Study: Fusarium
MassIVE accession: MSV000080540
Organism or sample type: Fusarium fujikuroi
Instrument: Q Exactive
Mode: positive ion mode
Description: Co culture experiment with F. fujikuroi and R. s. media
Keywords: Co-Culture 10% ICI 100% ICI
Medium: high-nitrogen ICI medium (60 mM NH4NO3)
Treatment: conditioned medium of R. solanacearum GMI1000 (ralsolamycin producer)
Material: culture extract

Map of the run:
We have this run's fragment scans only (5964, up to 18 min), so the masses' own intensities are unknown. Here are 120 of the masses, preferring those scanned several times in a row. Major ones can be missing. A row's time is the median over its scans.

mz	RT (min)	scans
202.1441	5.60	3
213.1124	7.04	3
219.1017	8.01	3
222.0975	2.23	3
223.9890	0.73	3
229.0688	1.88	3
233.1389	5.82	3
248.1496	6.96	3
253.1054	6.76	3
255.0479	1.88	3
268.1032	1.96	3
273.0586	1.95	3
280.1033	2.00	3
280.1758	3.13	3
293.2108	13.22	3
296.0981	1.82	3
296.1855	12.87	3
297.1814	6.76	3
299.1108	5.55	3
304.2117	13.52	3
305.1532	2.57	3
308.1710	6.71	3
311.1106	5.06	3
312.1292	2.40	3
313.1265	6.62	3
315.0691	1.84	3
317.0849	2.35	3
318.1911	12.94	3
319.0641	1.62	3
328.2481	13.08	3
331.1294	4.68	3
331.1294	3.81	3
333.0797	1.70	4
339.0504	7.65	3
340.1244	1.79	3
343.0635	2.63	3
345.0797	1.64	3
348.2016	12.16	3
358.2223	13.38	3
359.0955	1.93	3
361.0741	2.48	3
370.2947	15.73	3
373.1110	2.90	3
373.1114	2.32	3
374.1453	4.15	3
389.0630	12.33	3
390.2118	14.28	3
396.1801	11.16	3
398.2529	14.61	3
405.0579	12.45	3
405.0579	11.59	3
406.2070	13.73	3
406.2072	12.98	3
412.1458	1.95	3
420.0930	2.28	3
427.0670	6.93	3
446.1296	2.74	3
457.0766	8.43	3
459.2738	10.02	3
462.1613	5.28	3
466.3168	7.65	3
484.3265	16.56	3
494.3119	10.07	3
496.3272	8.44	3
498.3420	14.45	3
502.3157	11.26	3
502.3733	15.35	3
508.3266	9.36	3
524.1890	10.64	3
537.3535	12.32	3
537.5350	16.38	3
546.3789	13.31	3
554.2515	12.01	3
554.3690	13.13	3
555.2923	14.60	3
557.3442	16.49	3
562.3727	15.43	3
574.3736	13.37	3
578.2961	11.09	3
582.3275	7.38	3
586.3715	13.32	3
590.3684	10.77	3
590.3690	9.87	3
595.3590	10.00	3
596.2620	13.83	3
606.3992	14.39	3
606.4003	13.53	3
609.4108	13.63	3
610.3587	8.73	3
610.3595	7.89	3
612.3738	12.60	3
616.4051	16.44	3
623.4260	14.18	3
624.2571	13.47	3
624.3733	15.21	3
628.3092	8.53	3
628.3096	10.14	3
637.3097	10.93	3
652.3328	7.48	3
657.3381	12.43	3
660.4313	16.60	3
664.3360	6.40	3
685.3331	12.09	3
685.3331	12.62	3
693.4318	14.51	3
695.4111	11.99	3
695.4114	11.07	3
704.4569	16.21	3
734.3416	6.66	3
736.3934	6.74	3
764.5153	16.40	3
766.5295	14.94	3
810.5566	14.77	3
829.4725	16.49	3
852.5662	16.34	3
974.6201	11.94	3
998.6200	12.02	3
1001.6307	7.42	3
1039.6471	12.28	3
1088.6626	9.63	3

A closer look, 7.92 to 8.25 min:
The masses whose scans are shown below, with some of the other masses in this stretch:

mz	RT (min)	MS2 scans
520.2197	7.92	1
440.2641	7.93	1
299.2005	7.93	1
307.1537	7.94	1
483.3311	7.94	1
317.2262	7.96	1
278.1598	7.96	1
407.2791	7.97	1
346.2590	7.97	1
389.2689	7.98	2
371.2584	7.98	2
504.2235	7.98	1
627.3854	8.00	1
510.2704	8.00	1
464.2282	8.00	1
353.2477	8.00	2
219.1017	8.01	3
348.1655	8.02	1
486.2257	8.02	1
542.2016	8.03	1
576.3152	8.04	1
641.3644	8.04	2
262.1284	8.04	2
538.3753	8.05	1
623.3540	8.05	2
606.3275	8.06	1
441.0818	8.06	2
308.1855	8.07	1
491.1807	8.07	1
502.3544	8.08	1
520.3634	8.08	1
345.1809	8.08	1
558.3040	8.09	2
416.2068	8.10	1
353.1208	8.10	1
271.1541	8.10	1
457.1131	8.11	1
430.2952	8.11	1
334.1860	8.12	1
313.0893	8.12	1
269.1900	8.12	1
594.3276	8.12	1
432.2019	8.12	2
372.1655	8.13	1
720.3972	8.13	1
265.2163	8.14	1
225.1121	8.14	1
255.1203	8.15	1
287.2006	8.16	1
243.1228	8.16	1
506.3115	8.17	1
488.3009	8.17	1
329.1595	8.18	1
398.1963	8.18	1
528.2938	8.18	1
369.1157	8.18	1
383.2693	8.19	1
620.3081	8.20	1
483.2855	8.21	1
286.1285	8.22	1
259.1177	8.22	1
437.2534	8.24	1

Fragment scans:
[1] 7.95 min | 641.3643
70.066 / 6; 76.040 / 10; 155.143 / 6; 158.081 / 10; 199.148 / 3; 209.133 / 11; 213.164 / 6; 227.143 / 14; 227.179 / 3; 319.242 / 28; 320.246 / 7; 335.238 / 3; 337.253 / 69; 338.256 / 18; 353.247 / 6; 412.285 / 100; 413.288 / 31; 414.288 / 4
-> Fragments with one fitting formula: 155.143 C10H19O+. Ranked ion formulas (unconfirmed): C32H53N2O11+ 0.14. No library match.

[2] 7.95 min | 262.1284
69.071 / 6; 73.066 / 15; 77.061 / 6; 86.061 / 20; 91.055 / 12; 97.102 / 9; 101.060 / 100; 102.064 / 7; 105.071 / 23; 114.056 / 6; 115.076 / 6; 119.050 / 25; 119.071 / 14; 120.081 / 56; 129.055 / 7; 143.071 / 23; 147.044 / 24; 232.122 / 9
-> Tentative composition C11H20NO6+. Confidence 0.82.
Annotated peaks:
- 69.071 C5H9+ (loss of C6H11NO6)
- 73.066 C4H9O+ (loss of C7H11NO5)
- 77.061 C3H9O2+ (loss of C8H11NO4)
- 86.061 C4H8NO+ (loss of C7H12O5)
- 91.055 C7H7+
- 97.102 C7H13+ (loss of C4H7NO6)
- 101.060 C5H9O2+ (loss of C6H11NO4)
- 105.071 C8H9+
- 114.056 C5H8NO2+ (loss of C6H12O4)
- 115.076 C6H11O2+ (loss of C5H9NO4)
- 119.050 C8H7O+
- 119.071 C5H11O3+ (loss of C6H9NO3)
- 120.081 C8H10N+
- 129.055 C6H9O3+ (loss of C5H11NO3)
- 147.044 C9H7O2+

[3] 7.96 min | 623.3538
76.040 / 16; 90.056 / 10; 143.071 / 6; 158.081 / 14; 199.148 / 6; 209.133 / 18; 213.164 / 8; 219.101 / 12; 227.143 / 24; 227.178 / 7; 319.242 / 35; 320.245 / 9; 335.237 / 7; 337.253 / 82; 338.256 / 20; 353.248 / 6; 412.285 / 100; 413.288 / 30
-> Fragments with one fitting formula: 158.081 C7H12NO3+, 90.056 C3H8NO2+. Ranked ion formulas (unconfirmed): C32H51N2O10+ 0.15. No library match.

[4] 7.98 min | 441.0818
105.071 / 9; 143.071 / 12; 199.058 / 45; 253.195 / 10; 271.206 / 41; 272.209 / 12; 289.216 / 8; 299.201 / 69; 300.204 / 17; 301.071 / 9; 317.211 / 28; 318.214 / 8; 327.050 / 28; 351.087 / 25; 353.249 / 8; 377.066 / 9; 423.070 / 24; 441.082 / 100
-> Fragments with one fitting formula: 105.071 C8H9+. No confident formula. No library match.

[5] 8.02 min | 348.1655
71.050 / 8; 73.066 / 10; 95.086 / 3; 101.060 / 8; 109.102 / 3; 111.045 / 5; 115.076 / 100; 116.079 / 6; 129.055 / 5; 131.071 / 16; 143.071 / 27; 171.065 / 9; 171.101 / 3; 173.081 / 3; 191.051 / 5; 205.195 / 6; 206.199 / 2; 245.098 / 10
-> Tentative composition C15H26NO8+. Confidence 0.53.
Annotated peaks:
- 71.050 C4H7O+
- 73.066 C4H9O+
- 101.060 C5H9O2+
- 111.045 C6H7O2+
- 115.076 C6H11O2+
- 129.055 C6H9O3+
- 131.071 C6H11O3+
- 171.065 C8H11O4+ (loss of C7H15NO4)

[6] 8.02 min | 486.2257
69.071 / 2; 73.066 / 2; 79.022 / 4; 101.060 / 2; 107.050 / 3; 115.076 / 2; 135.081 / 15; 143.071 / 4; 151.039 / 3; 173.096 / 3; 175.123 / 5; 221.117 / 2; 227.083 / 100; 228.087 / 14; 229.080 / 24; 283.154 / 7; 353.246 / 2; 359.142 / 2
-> Fragments with one fitting formula: 135.081 C9H11O+. Ranked ion formulas (unconfirmed): C22H36N3O7S+ 0.18. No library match.

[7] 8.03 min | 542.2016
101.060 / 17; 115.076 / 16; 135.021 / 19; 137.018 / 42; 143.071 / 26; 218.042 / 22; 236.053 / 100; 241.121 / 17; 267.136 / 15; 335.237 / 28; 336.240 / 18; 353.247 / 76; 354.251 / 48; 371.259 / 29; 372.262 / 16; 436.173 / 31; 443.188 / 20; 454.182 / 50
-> Fragments with one fitting formula: 115.076 C6H11O2+, 101.060 C5H9O2+. No confident formula. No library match.

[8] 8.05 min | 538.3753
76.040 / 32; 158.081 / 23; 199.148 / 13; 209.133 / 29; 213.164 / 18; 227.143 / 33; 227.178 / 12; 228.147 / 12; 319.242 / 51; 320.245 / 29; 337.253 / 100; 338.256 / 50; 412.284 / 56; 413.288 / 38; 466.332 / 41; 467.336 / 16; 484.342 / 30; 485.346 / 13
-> C30H52NO7+; most likely C30H51NO7 as [M+H]+. No structure assigned. Confidence 0.86.
Annotated peaks:
- 76.040 C2H6NO2+
- 158.081 C7H12NO3+
- 199.148 C15H19+
- 209.133 C16H17+
- 213.164 C16H21+
- 227.143 C16H19O+
- 320.245 C16H34NO5+
- 412.284 C23H40O6+•
- 466.332 C30H44NO3+

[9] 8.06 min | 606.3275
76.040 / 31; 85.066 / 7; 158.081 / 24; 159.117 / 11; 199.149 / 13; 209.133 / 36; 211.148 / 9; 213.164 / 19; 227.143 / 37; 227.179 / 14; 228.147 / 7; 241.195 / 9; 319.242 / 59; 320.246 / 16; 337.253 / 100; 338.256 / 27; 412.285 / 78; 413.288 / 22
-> Tentative composition C32H48NO10+. Confidence 0.55.
Annotated peaks:
- 76.040 C2H6NO2+
- 85.066 C5H9O+
- 158.081 C7H12NO3+
- 159.117 C12H15+
- 199.149 C15H19+
- 209.133 C16H17+
- 211.148 C16H19+
- 213.164 C16H21+
- 227.143 C16H19O+
- 241.195 C18H25+
- 319.242 C24H31+
- 337.253 C24H33O+
- 412.285 C26H38NO3+ (loss of C6H10O7)

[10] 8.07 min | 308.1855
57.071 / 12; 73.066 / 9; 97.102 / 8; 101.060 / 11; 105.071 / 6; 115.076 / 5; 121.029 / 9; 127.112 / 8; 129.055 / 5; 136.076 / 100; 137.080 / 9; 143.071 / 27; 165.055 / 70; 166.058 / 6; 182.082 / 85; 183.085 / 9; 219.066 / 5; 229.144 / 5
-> Formula C17H25NO4, ion [M+H]+. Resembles Tyr-C8:0 (CCCCCCCC(=O)NC(Cc1ccc(O)cc1)C(=O)O) but not peak for peak; possibly an isomer.
Annotated peaks:
- 57.071 C4H9+
- 127.112 C8H15O+ (loss of C9H11NO3)
- 136.076 C8H10NO+ (loss of C9H16O3)
- 165.055 C9H9O3+ (loss of C8H17NO)
- 182.082 C9H12NO3+ (loss of C8H14O)

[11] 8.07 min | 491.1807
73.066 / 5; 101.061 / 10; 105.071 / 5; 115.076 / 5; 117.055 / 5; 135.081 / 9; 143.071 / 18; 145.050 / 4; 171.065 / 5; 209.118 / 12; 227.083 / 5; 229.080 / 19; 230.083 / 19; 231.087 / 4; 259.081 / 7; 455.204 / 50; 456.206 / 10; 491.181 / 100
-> Fragments with one fitting formula: 145.050 C6H9O4+, 135.081 C9H11O+, 117.055 C5H9O3+, 115.076 C6H11O2+, 105.071 C8H9+, 101.061 C5H9O2+. No confident formula. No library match.

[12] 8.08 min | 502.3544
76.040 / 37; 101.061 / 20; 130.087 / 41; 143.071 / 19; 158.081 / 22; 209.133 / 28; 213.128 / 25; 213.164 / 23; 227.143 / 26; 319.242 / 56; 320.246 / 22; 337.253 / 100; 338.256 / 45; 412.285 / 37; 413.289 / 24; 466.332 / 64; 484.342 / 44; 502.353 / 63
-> Elutes with scan 8, and the two masses fit one molecule, C30H51NO7, as [M+H]+ there and [M+H-2H2O]+ here. From this scan alone: Ranked ion formulas (unconfirmed): C30H48NO5+ 0.64. If C30H48NO5+: assigned ions: 484.342 C30H46NO4+, 466.332 C30H44NO3+, 412.285 C26H38NO3+, 337.253 C24H33O+, 227.143 C16H19O+, 213.164 C16H21+, 213.128 C15H17O+, 209.133 C16H17+, 158.081 C7H12NO3+, 130.087 C6H12NO2+, 101.061 C5H9O2+, 76.040 C2H6NO2+. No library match. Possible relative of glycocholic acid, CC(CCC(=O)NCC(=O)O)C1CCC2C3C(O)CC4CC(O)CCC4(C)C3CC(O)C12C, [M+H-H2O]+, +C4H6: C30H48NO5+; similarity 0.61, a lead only.

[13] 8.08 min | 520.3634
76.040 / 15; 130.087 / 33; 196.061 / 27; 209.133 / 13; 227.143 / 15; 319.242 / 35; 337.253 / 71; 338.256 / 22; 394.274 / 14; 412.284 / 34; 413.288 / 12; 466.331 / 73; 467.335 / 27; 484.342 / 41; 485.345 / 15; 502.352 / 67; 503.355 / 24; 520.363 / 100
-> Elutes with scan 8, and together they fit one molecule, C30H51NO7, as [M+H]+ there and [M+H-H2O]+ here. That would make the ion C30H50NO6+.
Annotated peaks:
- 76.040 C2H6NO2+
- 130.087 C6H12NO2+
- 196.061 C9H10NO4+
- 209.133 C16H17+
- 227.143 C16H19O+
- 394.274 C23H38O5+•
- 412.284 C23H40O6+•
- 466.331 C30H44NO3+ (loss of 3 H2O)
- 484.342 C30H46NO4+ (loss of 2 H2O)
- 502.352 C30H48NO5+ (loss of H2O)
- 520.363 C30H50NO6+ precursor

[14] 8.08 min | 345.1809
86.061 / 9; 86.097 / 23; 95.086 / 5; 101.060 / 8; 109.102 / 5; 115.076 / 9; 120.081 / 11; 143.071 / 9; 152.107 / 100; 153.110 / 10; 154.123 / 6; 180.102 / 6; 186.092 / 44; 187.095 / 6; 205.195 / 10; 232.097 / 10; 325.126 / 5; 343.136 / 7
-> C19H25N2O4+; most likely C19H24N2O4 as [M+H]+. No structure assigned. Confidence 0.80.
Annotated peaks:
- 86.061 C4H8NO+
- 86.097 C5H12N+
- 95.086 C7H11+
- 101.060 C5H9O2+
- 109.102 C8H13+
- 115.076 C6H11O2+
- 120.081 C8H10N+
- 152.107 C9H14NO+ (loss of C10H11NO3)
- 154.123 C9H16NO+ (loss of C10H9NO3)
- 180.102 C10H14NO2+ (loss of C9H11NO2)
- 186.092 C12H12NO+ (loss of C7H13NO3)
- 232.097 C13H14NO3+ (loss of C6H11NO)

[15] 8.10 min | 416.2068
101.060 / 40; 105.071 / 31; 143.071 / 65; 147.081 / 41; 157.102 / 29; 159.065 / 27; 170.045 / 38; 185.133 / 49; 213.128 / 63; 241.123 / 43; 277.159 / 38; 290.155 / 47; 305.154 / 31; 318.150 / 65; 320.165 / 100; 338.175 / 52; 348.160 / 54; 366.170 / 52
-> Tentatively CC=C(C=C(C)C=C(C)C=CC=C(C)C(=O)C1C(=O)NC2(O)CCOC12)C(=O)OC or a related isomer (C23H29NO6, [M+H]+). Confidence 0.51.
Possible structures for C23H29NO6 [M+H]+ (probability):
- 0.21 CC=C(C=C(C)C=C(C)C=CC=C(C)C(=O)C1C(=O)NC2(O)CCOC12)C(=O)OC
- 0.79 not listed
Annotated peaks:
- 101.060 C5H9O2+
- 105.071 C8H9+
- 147.081 C10H11O+
- 157.102 C12H13+
- 159.065 C7H11O4+
- 170.045 C7H8NO4+
- 185.133 C14H17+
- 213.128 C15H17O+
- 241.123 C16H17O2+ (loss of C7H13NO4)
- 277.159 C20H21O+ (loss of C3H9NO5)
- 290.155 C20H20NO+
- 305.154 C21H21O2+
- 318.150 C21H20NO2+
- 320.165 C21H22NO2+
- 338.175 C21H24NO3+ (loss of C2H6O3)
- 348.160 C22H22NO3+
- 366.170 C22H24NO4+

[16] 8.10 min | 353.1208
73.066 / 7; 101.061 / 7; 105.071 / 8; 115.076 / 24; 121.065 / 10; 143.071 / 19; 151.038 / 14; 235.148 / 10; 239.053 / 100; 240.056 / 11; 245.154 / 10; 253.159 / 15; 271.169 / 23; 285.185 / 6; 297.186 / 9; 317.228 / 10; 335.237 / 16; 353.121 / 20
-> Fragments with one fitting formula: 121.065 C8H9O+, 115.076 C6H11O2+, 105.071 C8H9+, 101.061 C5H9O2+. Ranked ion formulas (unconfirmed): C21H21O3S+ 0.43. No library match.

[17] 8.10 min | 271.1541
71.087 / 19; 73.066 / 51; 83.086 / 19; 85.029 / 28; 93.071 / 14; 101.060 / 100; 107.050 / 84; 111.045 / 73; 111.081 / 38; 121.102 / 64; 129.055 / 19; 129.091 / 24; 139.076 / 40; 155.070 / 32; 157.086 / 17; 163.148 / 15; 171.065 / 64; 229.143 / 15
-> Tentative composition C14H23O5+. Confidence 0.60.
Annotated peaks:
- 71.087 C5H11+
- 73.066 C4H9O+ (loss of C10H14O4)
- 83.086 C6H11+ (loss of C8H12O5)
- 85.029 C4H5O2+ (loss of C10H18O3)
- 93.071 C7H9+ (loss of C7H14O5)
- 101.060 C5H9O2+ (loss of C9H14O3)
- 107.050 C7H7O+ (loss of C7H16O4)
- 111.045 C6H7O2+ (loss of C8H16O3)
- 111.081 C7H11O+ (loss of C7H12O4)
- 121.102 C9H13+ (loss of C5H10O5)
- 129.055 C6H9O3+ (loss of C8H14O2)
- 129.091 C7H13O2+ (loss of C7H10O3)
- 139.076 C8H11O2+ (loss of C6H12O3)
- 155.070 C8H11O3+ (loss of C6H12O2)
- 157.086 C8H13O3+ (loss of C6H10O2)
- 163.148 C12H19+ (loss of C2H4O5)
- 171.065 C8H11O4+ (loss of C6H12O)
- 229.143 C12H21O4+ (loss of C2H2O)

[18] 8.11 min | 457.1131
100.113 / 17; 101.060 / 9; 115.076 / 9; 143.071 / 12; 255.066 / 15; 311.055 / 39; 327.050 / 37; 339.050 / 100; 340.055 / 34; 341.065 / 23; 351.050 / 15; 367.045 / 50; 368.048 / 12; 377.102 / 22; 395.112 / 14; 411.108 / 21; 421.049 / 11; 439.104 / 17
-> Composition C23H21O10+; not identified further. Confidence 0.99.
Annotated peaks:
- 101.060 C5H9O2+
- 115.076 C6H11O2+
- 255.066 C15H11O4+
- 311.055 C17H11O6+ (loss of C6H10O4)
- 327.050 C17H11O7+ (loss of C6H10O3)
- 339.050 C18H11O7+ (loss of C5H10O3)
- 351.050 C19H11O7+ (loss of C4H10O3)
- 367.045 C19H11O8+ (loss of C4H10O2)
- 377.102 C22H17O6+ (loss of CH4O4)
- 411.108 C22H19O8+ (loss of CH2O2)
- 439.104 C23H19O9+ (loss of H2O)

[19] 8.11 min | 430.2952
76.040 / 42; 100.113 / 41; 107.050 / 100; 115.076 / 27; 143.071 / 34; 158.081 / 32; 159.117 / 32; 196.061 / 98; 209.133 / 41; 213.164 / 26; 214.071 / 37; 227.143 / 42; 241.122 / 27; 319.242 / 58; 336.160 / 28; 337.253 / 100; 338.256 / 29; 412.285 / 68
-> Composition C26H40NO4+; not identified further. Confidence 0.91.
Annotated peaks:
- 76.040 C2H6NO2+
- 100.113 C6H14N+
- 107.050 C7H7O+
- 115.076 C6H11O2+
- 158.081 C7H12NO3+
- 159.117 C12H15+
- 196.061 C9H10NO4+
- 209.133 C16H17+
- 213.164 C16H21+
- 227.143 C16H19O+
- 241.122 C16H17O2+ (loss of C10H23NO2)
- 319.242 C24H31+
- 337.253 C24H33O+ (loss of C2H7NO3)
- 412.285 C26H38NO3+ (loss of H2O)

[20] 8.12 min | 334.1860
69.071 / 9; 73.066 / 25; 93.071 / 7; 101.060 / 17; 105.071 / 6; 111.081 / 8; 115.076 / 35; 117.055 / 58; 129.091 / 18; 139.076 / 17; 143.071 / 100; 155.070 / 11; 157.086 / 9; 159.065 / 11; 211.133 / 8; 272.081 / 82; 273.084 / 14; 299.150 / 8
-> Tentative composition C15H28NO7+. Confidence 0.72.
Annotated peaks:
- 69.071 C5H9+
- 73.066 C4H9O+
- 93.071 C7H9+
- 101.060 C5H9O2+
- 105.071 C8H9+
- 111.081 C7H11O+
- 115.076 C6H11O2+
- 117.055 C5H9O3+
- 129.091 C7H13O2+
- 139.076 C8H11O2+ (loss of C7H17NO5)
- 155.070 C8H11O3+ (loss of C7H17NO4)
- 157.086 C8H13O3+ (loss of C7H15NO4)
- 159.065 C7H11O4+ (loss of C8H17NO3)
- 211.133 C12H19O3+ (loss of C3H9NO4)
- 299.150 C15H23O6+ (loss of H2O + NH3)

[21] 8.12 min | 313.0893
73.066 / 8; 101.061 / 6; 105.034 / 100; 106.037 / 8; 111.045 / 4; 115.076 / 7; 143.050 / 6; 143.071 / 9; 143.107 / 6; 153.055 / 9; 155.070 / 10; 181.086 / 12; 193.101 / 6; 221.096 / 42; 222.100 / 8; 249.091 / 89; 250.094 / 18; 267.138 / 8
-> Fragments with one fitting formula: 143.107 C8H15O2+, 115.076 C6H11O2+, 101.061 C5H9O2+. Ranked ion formulas (unconfirmed): C18H17O3S+ 0.31. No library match.

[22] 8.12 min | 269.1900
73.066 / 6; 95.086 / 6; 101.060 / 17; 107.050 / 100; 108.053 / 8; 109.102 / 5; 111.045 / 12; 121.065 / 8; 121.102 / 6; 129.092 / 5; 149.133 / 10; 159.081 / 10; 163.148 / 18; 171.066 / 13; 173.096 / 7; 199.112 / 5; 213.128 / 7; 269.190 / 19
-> Composition C19H25O+; not identified further. Confidence 0.99.
Annotated peaks:
- 73.066 C4H9O+ (loss of C15H16)
- 95.086 C7H11+ (loss of C12H14O)
- 107.050 C7H7O+ (loss of C12H18)
- 109.102 C8H13+ (loss of C11H12O)
- 121.065 C8H9O+ (loss of C11H16)
- 121.102 C9H13+ (loss of C10H12O)
- 149.133 C11H17+ (loss of C8H8O)
- 159.081 C11H11O+ (loss of C8H14)
- 163.148 C12H19+ (loss of C7H6O)
- 173.096 C12H13O+ (loss of C7H12)
- 199.112 C14H15O+ (loss of C5H10)
- 213.128 C15H17O+ (loss of C4H8)
- 269.190 C19H25O+ precursor

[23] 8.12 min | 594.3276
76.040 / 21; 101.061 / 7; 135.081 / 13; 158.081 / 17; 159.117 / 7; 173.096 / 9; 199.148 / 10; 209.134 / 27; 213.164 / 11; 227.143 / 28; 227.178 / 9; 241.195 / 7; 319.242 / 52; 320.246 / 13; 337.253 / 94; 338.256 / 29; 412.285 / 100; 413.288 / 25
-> Fragments with one fitting formula: 159.117 C12H15+, 135.081 C9H11O+, 101.061 C5H9O2+. No confident formula. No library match.

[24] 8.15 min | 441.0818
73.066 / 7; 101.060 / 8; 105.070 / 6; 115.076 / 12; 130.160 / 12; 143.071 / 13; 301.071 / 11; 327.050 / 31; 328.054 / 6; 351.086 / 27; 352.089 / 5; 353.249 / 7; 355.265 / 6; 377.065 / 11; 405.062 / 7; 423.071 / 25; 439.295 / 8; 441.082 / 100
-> Composition C22H17O10+; not identified further. Confidence 0.95.
Annotated peaks:
- 105.070 C8H9+
- 301.071 C16H13O6+ (loss of C6H4O4)
- 327.050 C17H11O7+ (loss of C5H6O3)
- 351.086 C20H15O6+ (loss of C2H2O4)
- 377.065 C21H13O7+ (loss of CH2O2 + H2O)
- 405.062 C22H13O8+ (loss of 2 H2O)
- 423.071 C22H15O9+ (loss of H2O)
- 441.082 C22H17O10+ precursor

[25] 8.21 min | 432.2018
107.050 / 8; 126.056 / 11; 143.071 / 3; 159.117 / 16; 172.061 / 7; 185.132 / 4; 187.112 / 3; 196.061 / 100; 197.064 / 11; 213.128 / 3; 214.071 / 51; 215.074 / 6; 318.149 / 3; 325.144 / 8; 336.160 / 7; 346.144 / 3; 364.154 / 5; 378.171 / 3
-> Reads as calcium adduct ion (CaC17H34N3O7+). Confidence 0.56.

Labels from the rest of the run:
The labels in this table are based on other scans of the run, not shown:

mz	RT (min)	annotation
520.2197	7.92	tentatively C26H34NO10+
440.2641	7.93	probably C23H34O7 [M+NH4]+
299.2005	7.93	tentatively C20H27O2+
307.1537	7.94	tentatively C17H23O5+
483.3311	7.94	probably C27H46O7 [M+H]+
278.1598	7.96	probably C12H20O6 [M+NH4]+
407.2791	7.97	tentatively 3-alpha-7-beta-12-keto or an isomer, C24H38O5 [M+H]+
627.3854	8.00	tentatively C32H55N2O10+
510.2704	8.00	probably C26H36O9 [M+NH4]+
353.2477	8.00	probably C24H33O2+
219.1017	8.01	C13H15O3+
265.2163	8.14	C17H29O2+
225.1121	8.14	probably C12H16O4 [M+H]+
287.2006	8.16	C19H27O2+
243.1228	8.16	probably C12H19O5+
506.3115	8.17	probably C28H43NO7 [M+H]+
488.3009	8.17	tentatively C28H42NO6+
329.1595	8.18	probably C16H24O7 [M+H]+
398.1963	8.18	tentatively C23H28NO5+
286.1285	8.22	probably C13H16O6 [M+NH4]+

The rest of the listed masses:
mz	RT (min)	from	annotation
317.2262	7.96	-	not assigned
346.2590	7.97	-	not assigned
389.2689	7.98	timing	probably [M+H-H2O]+ of the molecule that gives 407.2791 (tentatively 3-alpha-7-beta-12-keto or an isomer)
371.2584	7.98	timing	probably [M+H-2H2O]+ of the molecule that gives 407.2791 (tentatively 3-alpha-7-beta-12-keto or an isomer)
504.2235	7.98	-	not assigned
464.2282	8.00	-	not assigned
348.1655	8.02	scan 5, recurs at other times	tentatively C15H26NO8+ (perhaps background, or a peak's tail)
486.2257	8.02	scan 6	not assigned
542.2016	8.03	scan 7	not assigned
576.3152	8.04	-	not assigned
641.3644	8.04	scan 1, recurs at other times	not assigned (perhaps background, or a peak's tail)
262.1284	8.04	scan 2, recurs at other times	tentatively C11H20NO6+ (perhaps background, or a peak's tail)
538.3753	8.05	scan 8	probably C30H51NO7 [M+H]+
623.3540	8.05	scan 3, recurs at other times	not assigned (perhaps background, or a peak's tail)
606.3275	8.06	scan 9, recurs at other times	tentatively C32H48NO10+ (perhaps background, or a peak's tail)
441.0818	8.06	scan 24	C22H17O10+
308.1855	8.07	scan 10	tentatively Tyr-C8:0 or an isomer, C17H25NO4 [M+H]+
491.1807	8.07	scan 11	not assigned
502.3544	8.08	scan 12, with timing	probably [M+H-2H2O]+ of the molecule that gives 538.3753 (C30H51NO7)
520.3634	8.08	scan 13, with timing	probably [M+H-H2O]+ of the molecule that gives 538.3753 (C30H51NO7)
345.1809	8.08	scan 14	probably C19H24N2O4 [M+H]+
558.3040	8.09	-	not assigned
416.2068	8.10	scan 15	tentatively CC=C(C=C(C)C=C(C)C=CC=C(C)C(=O)C1C(=O)NC2(O)CCOC12)C(=O)OC or an isomer, C23H29NO6 [M+H]+
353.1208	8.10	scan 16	not assigned
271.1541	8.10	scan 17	tentatively C14H23O5+
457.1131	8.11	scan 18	C23H21O10+
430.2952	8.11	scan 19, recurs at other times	C26H40NO4+ (perhaps background, or a peak's tail)
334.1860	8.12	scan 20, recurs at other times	tentatively C15H28NO7+ (perhaps background, or a peak's tail)
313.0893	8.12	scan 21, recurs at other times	not assigned (perhaps background, or a peak's tail)
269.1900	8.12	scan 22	C19H25O+
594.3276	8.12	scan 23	not assigned
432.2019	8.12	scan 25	probably a calcium adduct ion
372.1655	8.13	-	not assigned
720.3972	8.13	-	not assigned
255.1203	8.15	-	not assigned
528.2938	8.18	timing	probably [M+Na]+ of the molecule that gives 506.3115 (C28H43NO7)
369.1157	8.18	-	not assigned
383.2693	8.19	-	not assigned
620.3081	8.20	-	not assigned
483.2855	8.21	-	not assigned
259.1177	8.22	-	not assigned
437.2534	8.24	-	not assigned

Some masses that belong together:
- At 7.97 min, 3 masses probably come from one molecule, tentatively 3-alpha-7-beta-12-keto or an isomer (C24H38O5): 407.2791 [M+H]+, 389.2689 [M+H-H2O]+ and 371.2584 [M+H-2H2O]+.
- At 8.05 min, 3 masses probably come from one molecule, C30H51NO7: 538.3753 [M+H]+, 520.3634 [M+H-H2O]+ and 502.3544 [M+H-2H2O]+.
- At 8.17 min, 2 masses probably come from one molecule, C28H43NO7: 506.3115 [M+H]+ and 528.2938 [M+Na]+.